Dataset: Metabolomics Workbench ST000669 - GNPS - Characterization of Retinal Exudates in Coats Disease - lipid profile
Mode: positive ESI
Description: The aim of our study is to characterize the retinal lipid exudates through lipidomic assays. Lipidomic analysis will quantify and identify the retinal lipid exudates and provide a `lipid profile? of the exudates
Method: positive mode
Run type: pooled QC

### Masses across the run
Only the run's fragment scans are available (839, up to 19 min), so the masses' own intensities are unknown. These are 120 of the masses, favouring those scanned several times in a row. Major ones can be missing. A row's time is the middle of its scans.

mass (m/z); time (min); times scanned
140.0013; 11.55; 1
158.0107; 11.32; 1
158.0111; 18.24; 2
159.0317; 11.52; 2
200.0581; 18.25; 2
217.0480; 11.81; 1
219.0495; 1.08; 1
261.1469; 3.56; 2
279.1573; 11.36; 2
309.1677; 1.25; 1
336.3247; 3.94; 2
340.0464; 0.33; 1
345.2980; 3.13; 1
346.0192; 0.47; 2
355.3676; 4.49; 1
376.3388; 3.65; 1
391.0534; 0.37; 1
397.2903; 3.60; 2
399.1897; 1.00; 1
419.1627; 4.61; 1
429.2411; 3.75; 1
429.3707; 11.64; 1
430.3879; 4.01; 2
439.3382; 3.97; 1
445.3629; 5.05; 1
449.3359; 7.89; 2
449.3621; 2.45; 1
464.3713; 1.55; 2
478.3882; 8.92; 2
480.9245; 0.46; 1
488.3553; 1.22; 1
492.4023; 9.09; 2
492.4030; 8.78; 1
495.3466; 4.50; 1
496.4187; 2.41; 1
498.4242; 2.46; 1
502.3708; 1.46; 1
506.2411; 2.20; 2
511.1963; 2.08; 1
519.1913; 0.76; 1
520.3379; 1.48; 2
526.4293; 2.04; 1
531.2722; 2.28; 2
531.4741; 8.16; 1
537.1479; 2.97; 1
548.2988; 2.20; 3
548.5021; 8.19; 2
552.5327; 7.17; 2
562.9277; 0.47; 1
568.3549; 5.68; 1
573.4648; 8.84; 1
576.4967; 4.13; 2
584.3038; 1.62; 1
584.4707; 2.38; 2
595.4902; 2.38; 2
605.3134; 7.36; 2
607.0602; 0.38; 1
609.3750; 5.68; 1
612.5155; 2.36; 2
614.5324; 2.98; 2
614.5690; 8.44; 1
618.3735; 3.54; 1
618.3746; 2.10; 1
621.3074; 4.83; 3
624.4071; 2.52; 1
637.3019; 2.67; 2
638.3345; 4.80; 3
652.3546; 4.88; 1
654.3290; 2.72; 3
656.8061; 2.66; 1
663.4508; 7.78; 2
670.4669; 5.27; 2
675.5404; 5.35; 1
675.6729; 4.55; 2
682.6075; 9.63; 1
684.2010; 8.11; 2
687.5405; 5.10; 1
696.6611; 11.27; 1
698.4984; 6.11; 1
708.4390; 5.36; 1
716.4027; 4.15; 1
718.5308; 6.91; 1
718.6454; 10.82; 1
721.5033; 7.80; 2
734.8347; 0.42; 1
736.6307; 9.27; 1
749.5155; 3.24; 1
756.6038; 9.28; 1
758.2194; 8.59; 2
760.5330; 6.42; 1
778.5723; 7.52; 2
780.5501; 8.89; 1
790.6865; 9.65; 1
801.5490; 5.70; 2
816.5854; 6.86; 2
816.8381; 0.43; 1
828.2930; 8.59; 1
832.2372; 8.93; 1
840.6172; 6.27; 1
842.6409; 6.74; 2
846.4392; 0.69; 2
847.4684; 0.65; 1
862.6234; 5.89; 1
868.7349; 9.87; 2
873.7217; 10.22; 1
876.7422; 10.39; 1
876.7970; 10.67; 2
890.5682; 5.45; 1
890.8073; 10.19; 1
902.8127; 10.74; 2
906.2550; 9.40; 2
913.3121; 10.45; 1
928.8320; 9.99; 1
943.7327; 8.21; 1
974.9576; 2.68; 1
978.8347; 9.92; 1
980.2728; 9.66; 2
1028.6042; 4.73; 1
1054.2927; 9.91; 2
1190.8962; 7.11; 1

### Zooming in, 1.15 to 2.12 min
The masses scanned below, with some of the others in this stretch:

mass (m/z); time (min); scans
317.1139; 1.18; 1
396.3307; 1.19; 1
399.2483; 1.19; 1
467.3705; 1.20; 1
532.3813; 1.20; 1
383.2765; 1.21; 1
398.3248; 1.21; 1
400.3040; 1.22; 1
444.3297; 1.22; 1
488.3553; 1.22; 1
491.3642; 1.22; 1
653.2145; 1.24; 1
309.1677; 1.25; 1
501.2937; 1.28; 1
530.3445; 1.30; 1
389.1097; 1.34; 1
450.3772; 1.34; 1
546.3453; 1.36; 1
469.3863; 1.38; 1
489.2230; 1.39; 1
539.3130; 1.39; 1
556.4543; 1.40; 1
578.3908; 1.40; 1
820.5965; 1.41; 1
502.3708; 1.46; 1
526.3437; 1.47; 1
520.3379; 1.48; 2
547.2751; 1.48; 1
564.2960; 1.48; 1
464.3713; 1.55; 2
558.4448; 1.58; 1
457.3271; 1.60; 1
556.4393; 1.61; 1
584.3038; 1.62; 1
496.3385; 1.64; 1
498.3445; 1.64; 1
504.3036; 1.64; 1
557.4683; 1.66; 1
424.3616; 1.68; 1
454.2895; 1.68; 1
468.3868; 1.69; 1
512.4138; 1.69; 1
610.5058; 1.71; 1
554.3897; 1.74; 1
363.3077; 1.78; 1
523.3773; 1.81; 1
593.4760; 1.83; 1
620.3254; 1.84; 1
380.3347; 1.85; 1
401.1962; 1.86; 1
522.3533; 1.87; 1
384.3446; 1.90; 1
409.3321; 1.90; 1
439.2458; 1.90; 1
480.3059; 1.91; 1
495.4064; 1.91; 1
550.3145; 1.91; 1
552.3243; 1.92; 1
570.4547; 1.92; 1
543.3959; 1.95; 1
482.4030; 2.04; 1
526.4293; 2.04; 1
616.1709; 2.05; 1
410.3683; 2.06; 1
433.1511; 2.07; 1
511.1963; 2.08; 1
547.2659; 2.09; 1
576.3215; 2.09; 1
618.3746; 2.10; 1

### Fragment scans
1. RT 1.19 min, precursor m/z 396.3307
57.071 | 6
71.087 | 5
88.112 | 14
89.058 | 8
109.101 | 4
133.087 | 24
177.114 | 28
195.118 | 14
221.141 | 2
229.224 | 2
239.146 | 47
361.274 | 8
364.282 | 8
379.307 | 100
Mass differences fit NH3 to 379.307. By mass alone: 88.112 C5H14N+. No confident formula. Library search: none.

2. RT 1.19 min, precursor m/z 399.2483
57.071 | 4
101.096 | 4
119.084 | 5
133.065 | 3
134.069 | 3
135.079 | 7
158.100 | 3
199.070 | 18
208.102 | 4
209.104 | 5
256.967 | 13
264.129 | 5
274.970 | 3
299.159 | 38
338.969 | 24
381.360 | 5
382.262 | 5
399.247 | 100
[M+H]+ of C18H39O7P, probably Tri(butoxyethyl)phosphate, CCCCOCCOP(=O)(OCCOCCCC)OCCOCCCC.

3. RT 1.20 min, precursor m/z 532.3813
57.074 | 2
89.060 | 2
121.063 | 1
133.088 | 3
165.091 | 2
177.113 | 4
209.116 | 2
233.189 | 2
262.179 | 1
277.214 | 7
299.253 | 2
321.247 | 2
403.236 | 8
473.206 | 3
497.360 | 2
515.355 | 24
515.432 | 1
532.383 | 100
[M+NH4]+ of C28H50O8, probably CC(C)(C)CC(C)(C)c1ccc(OCCOCCOCCOCCOCCOCCOCCO)cc1.
Structure candidates for C28H50O8 [M+NH4]+, most likely first:
CC(C)(C)CC(C)(C)c1ccc(OCCOCCOCCOCCOCCOCCOCCO)cc1 (0.72)
CCCCCC(C)(C)c1ccc(OCCOCCOCCOCCOCCOCCOCCO)cc1 (0.03)
other (0.25)
Assigned peaks:
165.091 C10H13O2+
209.116 C12H17O3+
233.189 C16H25O+
262.179 C16H24NO2+
277.214 C18H29O2+
515.355 C28H51O8+ (loss of NH3)
532.383 C28H54NO8+ precursor

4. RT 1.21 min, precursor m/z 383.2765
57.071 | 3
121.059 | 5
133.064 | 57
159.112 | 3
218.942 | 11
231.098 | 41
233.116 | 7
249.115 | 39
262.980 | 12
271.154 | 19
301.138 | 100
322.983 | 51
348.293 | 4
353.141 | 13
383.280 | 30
Best ion formula, uncertain: C22H39O5+. This ion alone may not settle the call. Some main peaks are unassigned, so the spectrum may be mixed.

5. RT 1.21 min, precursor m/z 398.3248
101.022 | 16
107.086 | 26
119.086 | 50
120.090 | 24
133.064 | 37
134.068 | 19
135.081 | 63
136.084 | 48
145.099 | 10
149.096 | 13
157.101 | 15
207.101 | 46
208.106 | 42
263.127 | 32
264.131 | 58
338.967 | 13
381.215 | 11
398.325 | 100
Best ion formula, uncertain: C23H44NO4+.

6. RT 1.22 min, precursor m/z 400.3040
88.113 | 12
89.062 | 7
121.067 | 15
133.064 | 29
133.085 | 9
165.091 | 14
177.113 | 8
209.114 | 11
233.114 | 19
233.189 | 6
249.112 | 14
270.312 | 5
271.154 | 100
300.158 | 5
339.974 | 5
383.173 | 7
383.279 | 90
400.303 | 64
[M+NH4]+ of C22H38O5; best candidate, uncertain: Triton X-45(n=4), CC(C)(C)CC(C)(C)c1ccc(OCCOCCOCCOCCO)cc1. Likely class: Benzene and substituted derivatives.
Structure candidates for C22H38O5 [M+NH4]+, most likely first:
Triton X-45(n=4), CC(C)(C)CC(C)(C)c1ccc(OCCOCCOCCOCCO)cc1 (0.55)
CCCCCC(C)(C)c1ccc(OCCOCCOCCOCCO)cc1 (0.03)
other (0.42)
Assigned peaks:
133.064 C9H9O+
165.091 C10H13O2+
271.154 C14H23O5+ (loss of C8H19N)
383.279 C22H39O5+ (loss of NH3)
400.303 C22H42NO5+ precursor

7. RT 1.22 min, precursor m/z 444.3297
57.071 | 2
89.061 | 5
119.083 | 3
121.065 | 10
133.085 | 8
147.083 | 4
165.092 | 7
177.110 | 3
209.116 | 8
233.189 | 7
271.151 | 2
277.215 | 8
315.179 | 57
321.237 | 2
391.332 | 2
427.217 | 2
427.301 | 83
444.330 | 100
Ion formula C24H46NO6+; adduct and structure open.

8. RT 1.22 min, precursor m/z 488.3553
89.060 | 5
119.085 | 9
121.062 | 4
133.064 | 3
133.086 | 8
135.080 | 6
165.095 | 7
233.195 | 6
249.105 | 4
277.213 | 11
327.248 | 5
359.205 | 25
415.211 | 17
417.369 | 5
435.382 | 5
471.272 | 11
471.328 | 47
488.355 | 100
[M+NH4]+ of C26H46O7, probably CC(C)(C)CC(C)(C)c1ccc(OCCOCCOCCOCCOCCOCCO)cc1. This scan alone may not settle the call.
Structure candidates for C26H46O7 [M+NH4]+, most likely first:
CC(C)(C)CC(C)(C)c1ccc(OCCOCCOCCOCCOCCOCCO)cc1 (0.71)
other (0.29)
Assigned peaks:
119.085 C9H11+
133.064 C9H9O+
135.080 C9H11O+
359.205 C18H31O7+ (loss of C8H19N)
471.328 C26H47O7+ (loss of NH3)
488.355 C26H50NO7+ precursor

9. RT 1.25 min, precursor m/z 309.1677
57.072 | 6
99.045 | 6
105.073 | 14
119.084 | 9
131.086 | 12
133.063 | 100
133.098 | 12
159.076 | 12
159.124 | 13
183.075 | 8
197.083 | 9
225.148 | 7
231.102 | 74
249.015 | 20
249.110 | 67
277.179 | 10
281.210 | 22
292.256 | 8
By mass alone: 131.086 C10H11+, 99.045 C5H7O2+. No confident formula. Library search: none.

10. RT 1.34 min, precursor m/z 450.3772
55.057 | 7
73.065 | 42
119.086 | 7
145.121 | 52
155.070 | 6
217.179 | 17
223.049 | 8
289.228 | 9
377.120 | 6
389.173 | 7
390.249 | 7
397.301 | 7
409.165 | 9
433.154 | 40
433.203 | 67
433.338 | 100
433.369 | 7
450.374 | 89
By mass alone: 119.086 C9H11+, 73.065 C4H9O+. No confident formula. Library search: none.

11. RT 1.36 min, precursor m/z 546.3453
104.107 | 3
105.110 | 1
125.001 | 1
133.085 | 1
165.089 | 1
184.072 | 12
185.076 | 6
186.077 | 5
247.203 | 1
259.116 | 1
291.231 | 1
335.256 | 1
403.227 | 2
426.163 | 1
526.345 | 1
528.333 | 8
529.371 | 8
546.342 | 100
Best ion formula, uncertain: C28H51NO7P+. The selected precursor is its M+2 isotope peak.

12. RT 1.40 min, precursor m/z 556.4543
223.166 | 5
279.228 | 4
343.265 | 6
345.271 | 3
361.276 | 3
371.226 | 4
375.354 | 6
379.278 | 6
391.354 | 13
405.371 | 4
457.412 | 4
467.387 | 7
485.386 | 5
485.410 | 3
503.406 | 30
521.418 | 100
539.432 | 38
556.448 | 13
Mass differences fit NH3 to 539.432, H2O + NH3 to 521.418. No confident formula. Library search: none.

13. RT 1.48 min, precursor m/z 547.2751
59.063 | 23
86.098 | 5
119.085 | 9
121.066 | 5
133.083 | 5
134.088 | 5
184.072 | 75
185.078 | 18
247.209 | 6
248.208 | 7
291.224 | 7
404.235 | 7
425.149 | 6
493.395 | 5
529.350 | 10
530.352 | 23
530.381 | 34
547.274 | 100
By mass alone: 121.066 C8H9O+, 119.085 C9H11+. No confident formula. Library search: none.

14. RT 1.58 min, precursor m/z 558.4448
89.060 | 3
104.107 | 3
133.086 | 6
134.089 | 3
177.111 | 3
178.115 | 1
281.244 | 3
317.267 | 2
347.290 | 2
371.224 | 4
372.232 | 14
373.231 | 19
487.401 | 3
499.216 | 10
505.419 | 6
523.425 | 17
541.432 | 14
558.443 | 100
Best ion formula, uncertain: C28H62NO9+. The selected precursor is its M+2 isotope peak.

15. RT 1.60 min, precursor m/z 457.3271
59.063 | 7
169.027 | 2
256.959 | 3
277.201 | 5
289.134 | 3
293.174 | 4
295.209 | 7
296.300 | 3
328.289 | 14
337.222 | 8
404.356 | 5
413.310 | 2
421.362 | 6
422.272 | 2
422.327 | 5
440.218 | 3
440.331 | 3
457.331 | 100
Mass differences fit C5H7NO3 to 328.289. No confident formula. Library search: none.

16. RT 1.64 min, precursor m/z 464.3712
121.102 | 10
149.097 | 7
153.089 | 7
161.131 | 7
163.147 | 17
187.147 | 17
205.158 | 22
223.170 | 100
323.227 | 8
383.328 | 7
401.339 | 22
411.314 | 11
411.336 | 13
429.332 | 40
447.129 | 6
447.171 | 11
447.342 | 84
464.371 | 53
Ion C28H50NO4+, likely [M+NH4]+ of C28H46O4; structure open.
Assigned peaks:
121.102 C9H13+
149.097 C10H13O+
163.147 C12H19+
187.147 C14H19+
205.158 C14H21O+
223.170 C14H23O2+
383.328 C27H43O+
401.339 C27H45O2+ (loss of CH5NO2)
464.371 C28H50NO4+ precursor

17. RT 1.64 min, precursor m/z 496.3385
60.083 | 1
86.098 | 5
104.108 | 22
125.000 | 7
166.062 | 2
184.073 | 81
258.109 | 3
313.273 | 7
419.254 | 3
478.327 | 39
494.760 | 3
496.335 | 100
Level 3: LPC 16:0 | C24H50NO7P | [M+H]+.
Assigned peaks:
104.108 C5H14NO+
125.000 C2H6O4P+
184.073 C5H15NO4P+
258.109 C8H21NO6P+
313.273 C19H37O3+ (loss of C5H14NO4P)
478.327 C24H49NO6P+ (loss of H2O)
496.335 C24H51NO7P+ precursor

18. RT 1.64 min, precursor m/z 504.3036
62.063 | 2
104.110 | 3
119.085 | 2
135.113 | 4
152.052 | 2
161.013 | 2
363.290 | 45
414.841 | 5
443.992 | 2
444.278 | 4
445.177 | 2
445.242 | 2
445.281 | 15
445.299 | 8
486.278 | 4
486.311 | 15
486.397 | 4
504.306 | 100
Fragments are those of a lysophosphatidylethanolamine. Mass fits LPE 20:3, C25H46NO7P, as [M+H]+. Double-bond position and branching are not determined.
Assigned peaks:
119.085 C9H11+
363.290 C23H39O3+ (loss of C2H8NO4P)
504.306 C25H47NO7P+ precursor

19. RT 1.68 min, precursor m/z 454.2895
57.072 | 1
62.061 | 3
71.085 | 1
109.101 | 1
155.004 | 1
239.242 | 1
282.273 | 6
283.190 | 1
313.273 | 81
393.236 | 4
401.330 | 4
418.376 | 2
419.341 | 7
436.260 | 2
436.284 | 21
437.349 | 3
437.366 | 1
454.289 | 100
Level 3: LPE 16:0 | C21H44NO7P | [M+H]+. Branching and the place of the chain on the backbone are not determined.
Assigned peaks:
313.273 C19H37O3+ (loss of C2H8NO4P)
436.284 C21H43NO6P+ (loss of H2O)
454.289 C21H45NO7P+ precursor

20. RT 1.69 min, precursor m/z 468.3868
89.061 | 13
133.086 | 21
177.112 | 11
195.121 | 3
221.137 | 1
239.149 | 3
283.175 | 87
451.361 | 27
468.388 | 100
Ion C24H54NO7+, likely [M+NH4]+ of C24H50O7; structure open.
Structure candidates for C24H50O7 [M+NH4]+, most likely first:
Hexaethylene glycol monododecyl ether, CCCCCCCCCCCCOCCOCCOCCOCCOCCOCCO (0.45)
CCCCCCCCCCC(C)OCCOCCOCCOCCOCCOCCO (in silico) (0.04)
CCCCCCCC(CCCC)OCCOCCOCCOCCOCCOCCO (0.03)
other (0.48)
Assigned peaks:
239.149 C10H23O6+
283.175 C12H27O7+ (loss of C12H27N)
451.361 C24H51O7+ (loss of NH3)
468.388 C24H54NO7+ precursor

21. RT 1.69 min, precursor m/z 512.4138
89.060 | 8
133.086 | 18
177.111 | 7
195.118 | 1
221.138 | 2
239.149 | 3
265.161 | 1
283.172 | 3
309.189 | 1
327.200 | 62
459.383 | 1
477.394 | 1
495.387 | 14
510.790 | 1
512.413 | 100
Ion C26H58NO8+, likely [M+NH4]+ of C26H54O8; structure open.
Structure candidates for C26H54O8 [M+NH4]+, most likely first:
Dodecylheptaglycol, CCCCCCCCCCCCOCCOCCOCCOCCOCCOCCOCCO (0.18)
CCCCCCCCCCC(C)OCCOCCOCCOCCOCCOCCOCCO (in silico) (0.07)
CCCCCCCC(CCCC)OCCOCCOCCOCCOCCOCCOCCO (0.06)
other (0.69)
Assigned peaks:
89.060 C4H9O2+
133.086 C6H13O3+
177.111 C8H17O4+
239.149 C10H23O6+
327.200 C14H31O8+ (loss of C12H27N)
495.387 C26H55O8+ (loss of NH3)
512.413 C26H58NO8+ precursor

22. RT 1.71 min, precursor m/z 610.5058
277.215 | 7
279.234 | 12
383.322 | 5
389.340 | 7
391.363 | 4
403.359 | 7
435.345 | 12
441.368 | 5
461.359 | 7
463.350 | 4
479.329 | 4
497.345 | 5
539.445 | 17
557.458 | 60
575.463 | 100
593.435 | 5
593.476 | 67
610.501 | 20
Ion C36H68NO6+, likely [M+NH4]+ of C36H64O6; structure open.
Assigned peaks:
277.215 C18H29O2+
389.340 C26H45O2+
403.359 C27H47O2+
435.345 C27H47O4+ (loss of C9H21NO2)
539.445 C36H59O3+
557.458 C36H61O4+ (loss of 2 H2O + NH3)
575.463 C36H63O5+ (loss of H2O + NH3)
593.476 C36H65O6+ (loss of NH3)
610.501 C36H68NO6+ precursor

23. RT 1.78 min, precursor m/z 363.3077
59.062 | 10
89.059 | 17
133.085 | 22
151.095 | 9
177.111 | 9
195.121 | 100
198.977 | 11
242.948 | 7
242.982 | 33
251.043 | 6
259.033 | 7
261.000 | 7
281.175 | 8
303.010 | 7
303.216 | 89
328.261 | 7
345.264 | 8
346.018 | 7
Ion C20H43O5+, likely [M+H]+ of C20H42O5; structure open. Likely class: Organooxygen compounds.
Structure candidates for C20H42O5 [M+H]+, most likely first:
3,6,9,12-Tetraoxatetracosan-1-ol, CCCCCCCCCCCCOCCOCCOCCOCCO (0.48)
other (0.52)
Assigned peaks:
151.095 C6H15O4+
195.121 C8H19O5+ (loss of C12H24)

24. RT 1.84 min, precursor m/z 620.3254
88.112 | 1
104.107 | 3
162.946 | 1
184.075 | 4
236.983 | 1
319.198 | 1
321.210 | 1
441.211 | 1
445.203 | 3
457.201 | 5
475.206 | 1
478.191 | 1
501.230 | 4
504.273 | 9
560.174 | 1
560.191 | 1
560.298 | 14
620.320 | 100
By mass alone: 104.107 C5H14NO+, 88.112 C5H14N+. Often a marker: 104.107 (choline); isomers are possible. No confident formula. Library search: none.

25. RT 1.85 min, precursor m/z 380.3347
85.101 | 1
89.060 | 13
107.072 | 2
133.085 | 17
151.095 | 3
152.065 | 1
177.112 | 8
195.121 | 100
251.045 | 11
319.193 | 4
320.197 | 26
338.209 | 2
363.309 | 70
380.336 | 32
Elutes with scan 23, and together they fit one molecule, C20H42O5, as [M+H]+ there and [M+NH4]+ here. [M+NH4]+ of C20H42O5; probably 3,6,9,12-Tetraoxatetracosan-1-ol, CCCCCCCCCCCCOCCOCCOCCOCCO or a near isomer. Likely class: Organooxygen compounds.
Assigned peaks:
195.121 C8H19O5+ (loss of C12H27N)
363.309 C20H43O5+ (loss of NH3)
380.336 C20H46NO5+ precursor

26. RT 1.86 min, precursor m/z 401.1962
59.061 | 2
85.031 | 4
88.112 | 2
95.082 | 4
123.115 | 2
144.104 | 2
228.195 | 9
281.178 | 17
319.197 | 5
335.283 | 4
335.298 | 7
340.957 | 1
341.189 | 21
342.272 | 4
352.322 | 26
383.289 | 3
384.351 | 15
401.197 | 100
By mass alone: 88.112 C5H14N+, 59.061 C2H7N2+. No confident formula. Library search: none.

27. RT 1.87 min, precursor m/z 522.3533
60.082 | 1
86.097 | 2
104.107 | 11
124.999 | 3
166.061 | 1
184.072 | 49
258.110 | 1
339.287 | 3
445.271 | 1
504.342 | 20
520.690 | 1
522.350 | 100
LPC 18:1, C26H52NO7P, [M+H]+; lysophosphatidylcholine by its class-specific fragments.
Assigned peaks:
104.107 C5H14NO+
124.999 C2H6O4P+
184.072 C5H15NO4P+
339.287 C21H39O3+ (loss of C5H14NO4P)
504.342 C26H51NO6P+ (loss of H2O)
522.350 C26H53NO7P+ precursor

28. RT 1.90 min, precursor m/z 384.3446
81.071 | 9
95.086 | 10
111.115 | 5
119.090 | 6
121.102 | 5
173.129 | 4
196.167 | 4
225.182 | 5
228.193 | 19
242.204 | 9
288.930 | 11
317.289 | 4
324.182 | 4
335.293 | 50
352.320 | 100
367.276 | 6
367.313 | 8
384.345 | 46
Ion C23H46NO3+, likely [M+H]+ of C23H45NO3; structure open. Likely class: Fatty Acyls. This scan alone may not settle the call.
Structure candidates for C23H45NO3 [M+H]+, most likely first:
Serinolamide A, CCCCCCCCCCCCCC=CCCC(=O)N(C)C(CO)COC (0.33)
methyl 4-(octadecylamino)-4-oxobutanoate, CCCCCCCCCCCCCCCCCCNC(=O)CCC(=O)OC (0.03)
other (0.64)
Assigned peaks:
95.086 C7H11+
335.293 C22H39O2+
352.320 C22H42NO2+ (loss of CH4O)
384.345 C23H46NO3+ precursor

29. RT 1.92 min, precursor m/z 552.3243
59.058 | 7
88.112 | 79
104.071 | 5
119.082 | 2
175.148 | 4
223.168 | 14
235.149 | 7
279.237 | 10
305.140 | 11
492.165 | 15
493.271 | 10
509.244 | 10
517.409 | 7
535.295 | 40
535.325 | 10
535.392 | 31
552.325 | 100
By mass alone: 104.071 C4H10NO2+, 88.112 C5H14N+. No confident formula. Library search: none.

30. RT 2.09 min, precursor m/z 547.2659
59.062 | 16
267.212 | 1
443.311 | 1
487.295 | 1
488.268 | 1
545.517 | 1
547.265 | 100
Best ion formula, uncertain: C25H45N2O7P2+. This ion alone may not settle the call.

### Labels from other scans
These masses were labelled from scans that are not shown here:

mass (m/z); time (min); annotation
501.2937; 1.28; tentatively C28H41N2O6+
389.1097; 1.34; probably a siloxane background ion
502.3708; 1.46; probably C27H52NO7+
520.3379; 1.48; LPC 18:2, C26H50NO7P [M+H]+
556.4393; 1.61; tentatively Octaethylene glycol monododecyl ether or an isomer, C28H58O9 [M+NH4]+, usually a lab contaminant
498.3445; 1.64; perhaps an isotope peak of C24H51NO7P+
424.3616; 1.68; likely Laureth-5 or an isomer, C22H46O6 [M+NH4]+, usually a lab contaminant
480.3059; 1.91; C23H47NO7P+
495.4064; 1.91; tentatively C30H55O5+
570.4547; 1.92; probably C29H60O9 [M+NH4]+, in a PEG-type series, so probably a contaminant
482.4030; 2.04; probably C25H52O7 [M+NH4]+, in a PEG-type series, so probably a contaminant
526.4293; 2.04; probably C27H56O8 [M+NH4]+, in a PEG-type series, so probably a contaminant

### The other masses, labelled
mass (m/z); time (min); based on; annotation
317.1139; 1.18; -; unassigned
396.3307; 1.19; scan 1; unassigned
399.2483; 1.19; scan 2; likely Tri(butoxyethyl)phosphate, C18H39O7P [M+H]+, usually a lab contaminant
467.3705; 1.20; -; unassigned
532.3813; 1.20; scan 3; likely CC(C)(C)CC(C)(C)c1ccc(OCCOCCOCCOCCOCCOCCOCCO)cc1, C28H50O8 [M+NH4]+, usually a lab contaminant
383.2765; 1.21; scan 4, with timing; probably [M+H]+ of the molecule that gives 400.3040 (tentatively Triton X-45(n=4)), usually a lab contaminant
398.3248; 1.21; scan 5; tentatively C23H44NO4+
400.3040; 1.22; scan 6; tentatively Triton X-45(n=4), C22H38O5 [M+NH4]+, usually a lab contaminant
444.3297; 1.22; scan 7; probably C24H46NO6+, in a PEG-type series, so probably a contaminant
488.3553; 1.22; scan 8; likely CC(C)(C)CC(C)(C)c1ccc(OCCOCCOCCOCCOCCOCCO)cc1, C26H46O7 [M+NH4]+, usually a lab contaminant
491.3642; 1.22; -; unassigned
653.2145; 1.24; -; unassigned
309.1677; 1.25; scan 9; unassigned
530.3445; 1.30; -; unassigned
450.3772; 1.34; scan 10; unassigned
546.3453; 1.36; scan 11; perhaps an isotope peak of C28H51NO7P+
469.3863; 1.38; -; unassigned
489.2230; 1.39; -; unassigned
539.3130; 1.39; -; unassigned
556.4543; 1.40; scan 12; unassigned
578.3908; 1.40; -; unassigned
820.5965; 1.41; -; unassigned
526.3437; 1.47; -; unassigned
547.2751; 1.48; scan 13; unassigned
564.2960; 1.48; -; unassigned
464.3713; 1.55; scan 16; probably C28H46O4 [M+NH4]+
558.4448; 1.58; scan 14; perhaps an isotope peak of C28H62NO9+
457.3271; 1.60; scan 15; unassigned
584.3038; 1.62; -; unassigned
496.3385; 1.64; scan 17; LPC 16:0, C24H50NO7P [M+H]+
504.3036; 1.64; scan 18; LPE 20:3, C25H46NO7P [M+H]+
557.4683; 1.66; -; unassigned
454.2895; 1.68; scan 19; LPE 16:0, C21H44NO7P [M+H]+
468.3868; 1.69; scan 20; probably C24H50O7 [M+NH4]+, in a PEG-type series, so probably a contaminant
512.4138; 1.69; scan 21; probably C26H54O8 [M+NH4]+, in a PEG-type series, so probably a contaminant
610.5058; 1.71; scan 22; probably C36H64O6 [M+NH4]+
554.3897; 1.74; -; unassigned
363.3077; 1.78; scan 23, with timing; probably [M+H]+ of the molecule that gives 380.3347 (likely 3,6,9,12-Tetraoxatetracosan-1-ol or an isomer), usually a lab contaminant
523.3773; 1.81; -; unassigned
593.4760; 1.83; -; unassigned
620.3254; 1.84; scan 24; unassigned
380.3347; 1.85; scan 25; likely 3,6,9,12-Tetraoxatetracosan-1-ol or an isomer, C20H42O5 [M+NH4]+, usually a lab contaminant
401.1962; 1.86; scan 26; unassigned
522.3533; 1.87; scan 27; LPC 18:1, C26H52NO7P [M+H]+
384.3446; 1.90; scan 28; probably C23H45NO3 [M+H]+
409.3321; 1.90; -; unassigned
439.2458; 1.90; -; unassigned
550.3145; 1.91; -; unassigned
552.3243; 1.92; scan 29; unassigned
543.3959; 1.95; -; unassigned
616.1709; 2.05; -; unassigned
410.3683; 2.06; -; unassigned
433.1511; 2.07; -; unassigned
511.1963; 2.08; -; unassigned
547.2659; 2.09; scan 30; tentatively C25H45N2O7P2+
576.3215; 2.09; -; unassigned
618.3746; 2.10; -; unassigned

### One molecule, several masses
- At 1.22 min, 2 masses probably come from one molecule, tentatively Triton X-45(n=4) (C22H38O5), usually a lab contaminant: 400.3040 [M+NH4]+ and 383.2765 [M+H]+.
- At 1.85 min, 2 masses probably come from one molecule, likely 3,6,9,12-Tetraoxatetracosan-1-ol or an isomer (C20H42O5), usually a lab contaminant: 380.3347 [M+NH4]+ and 363.3077 [M+H]+.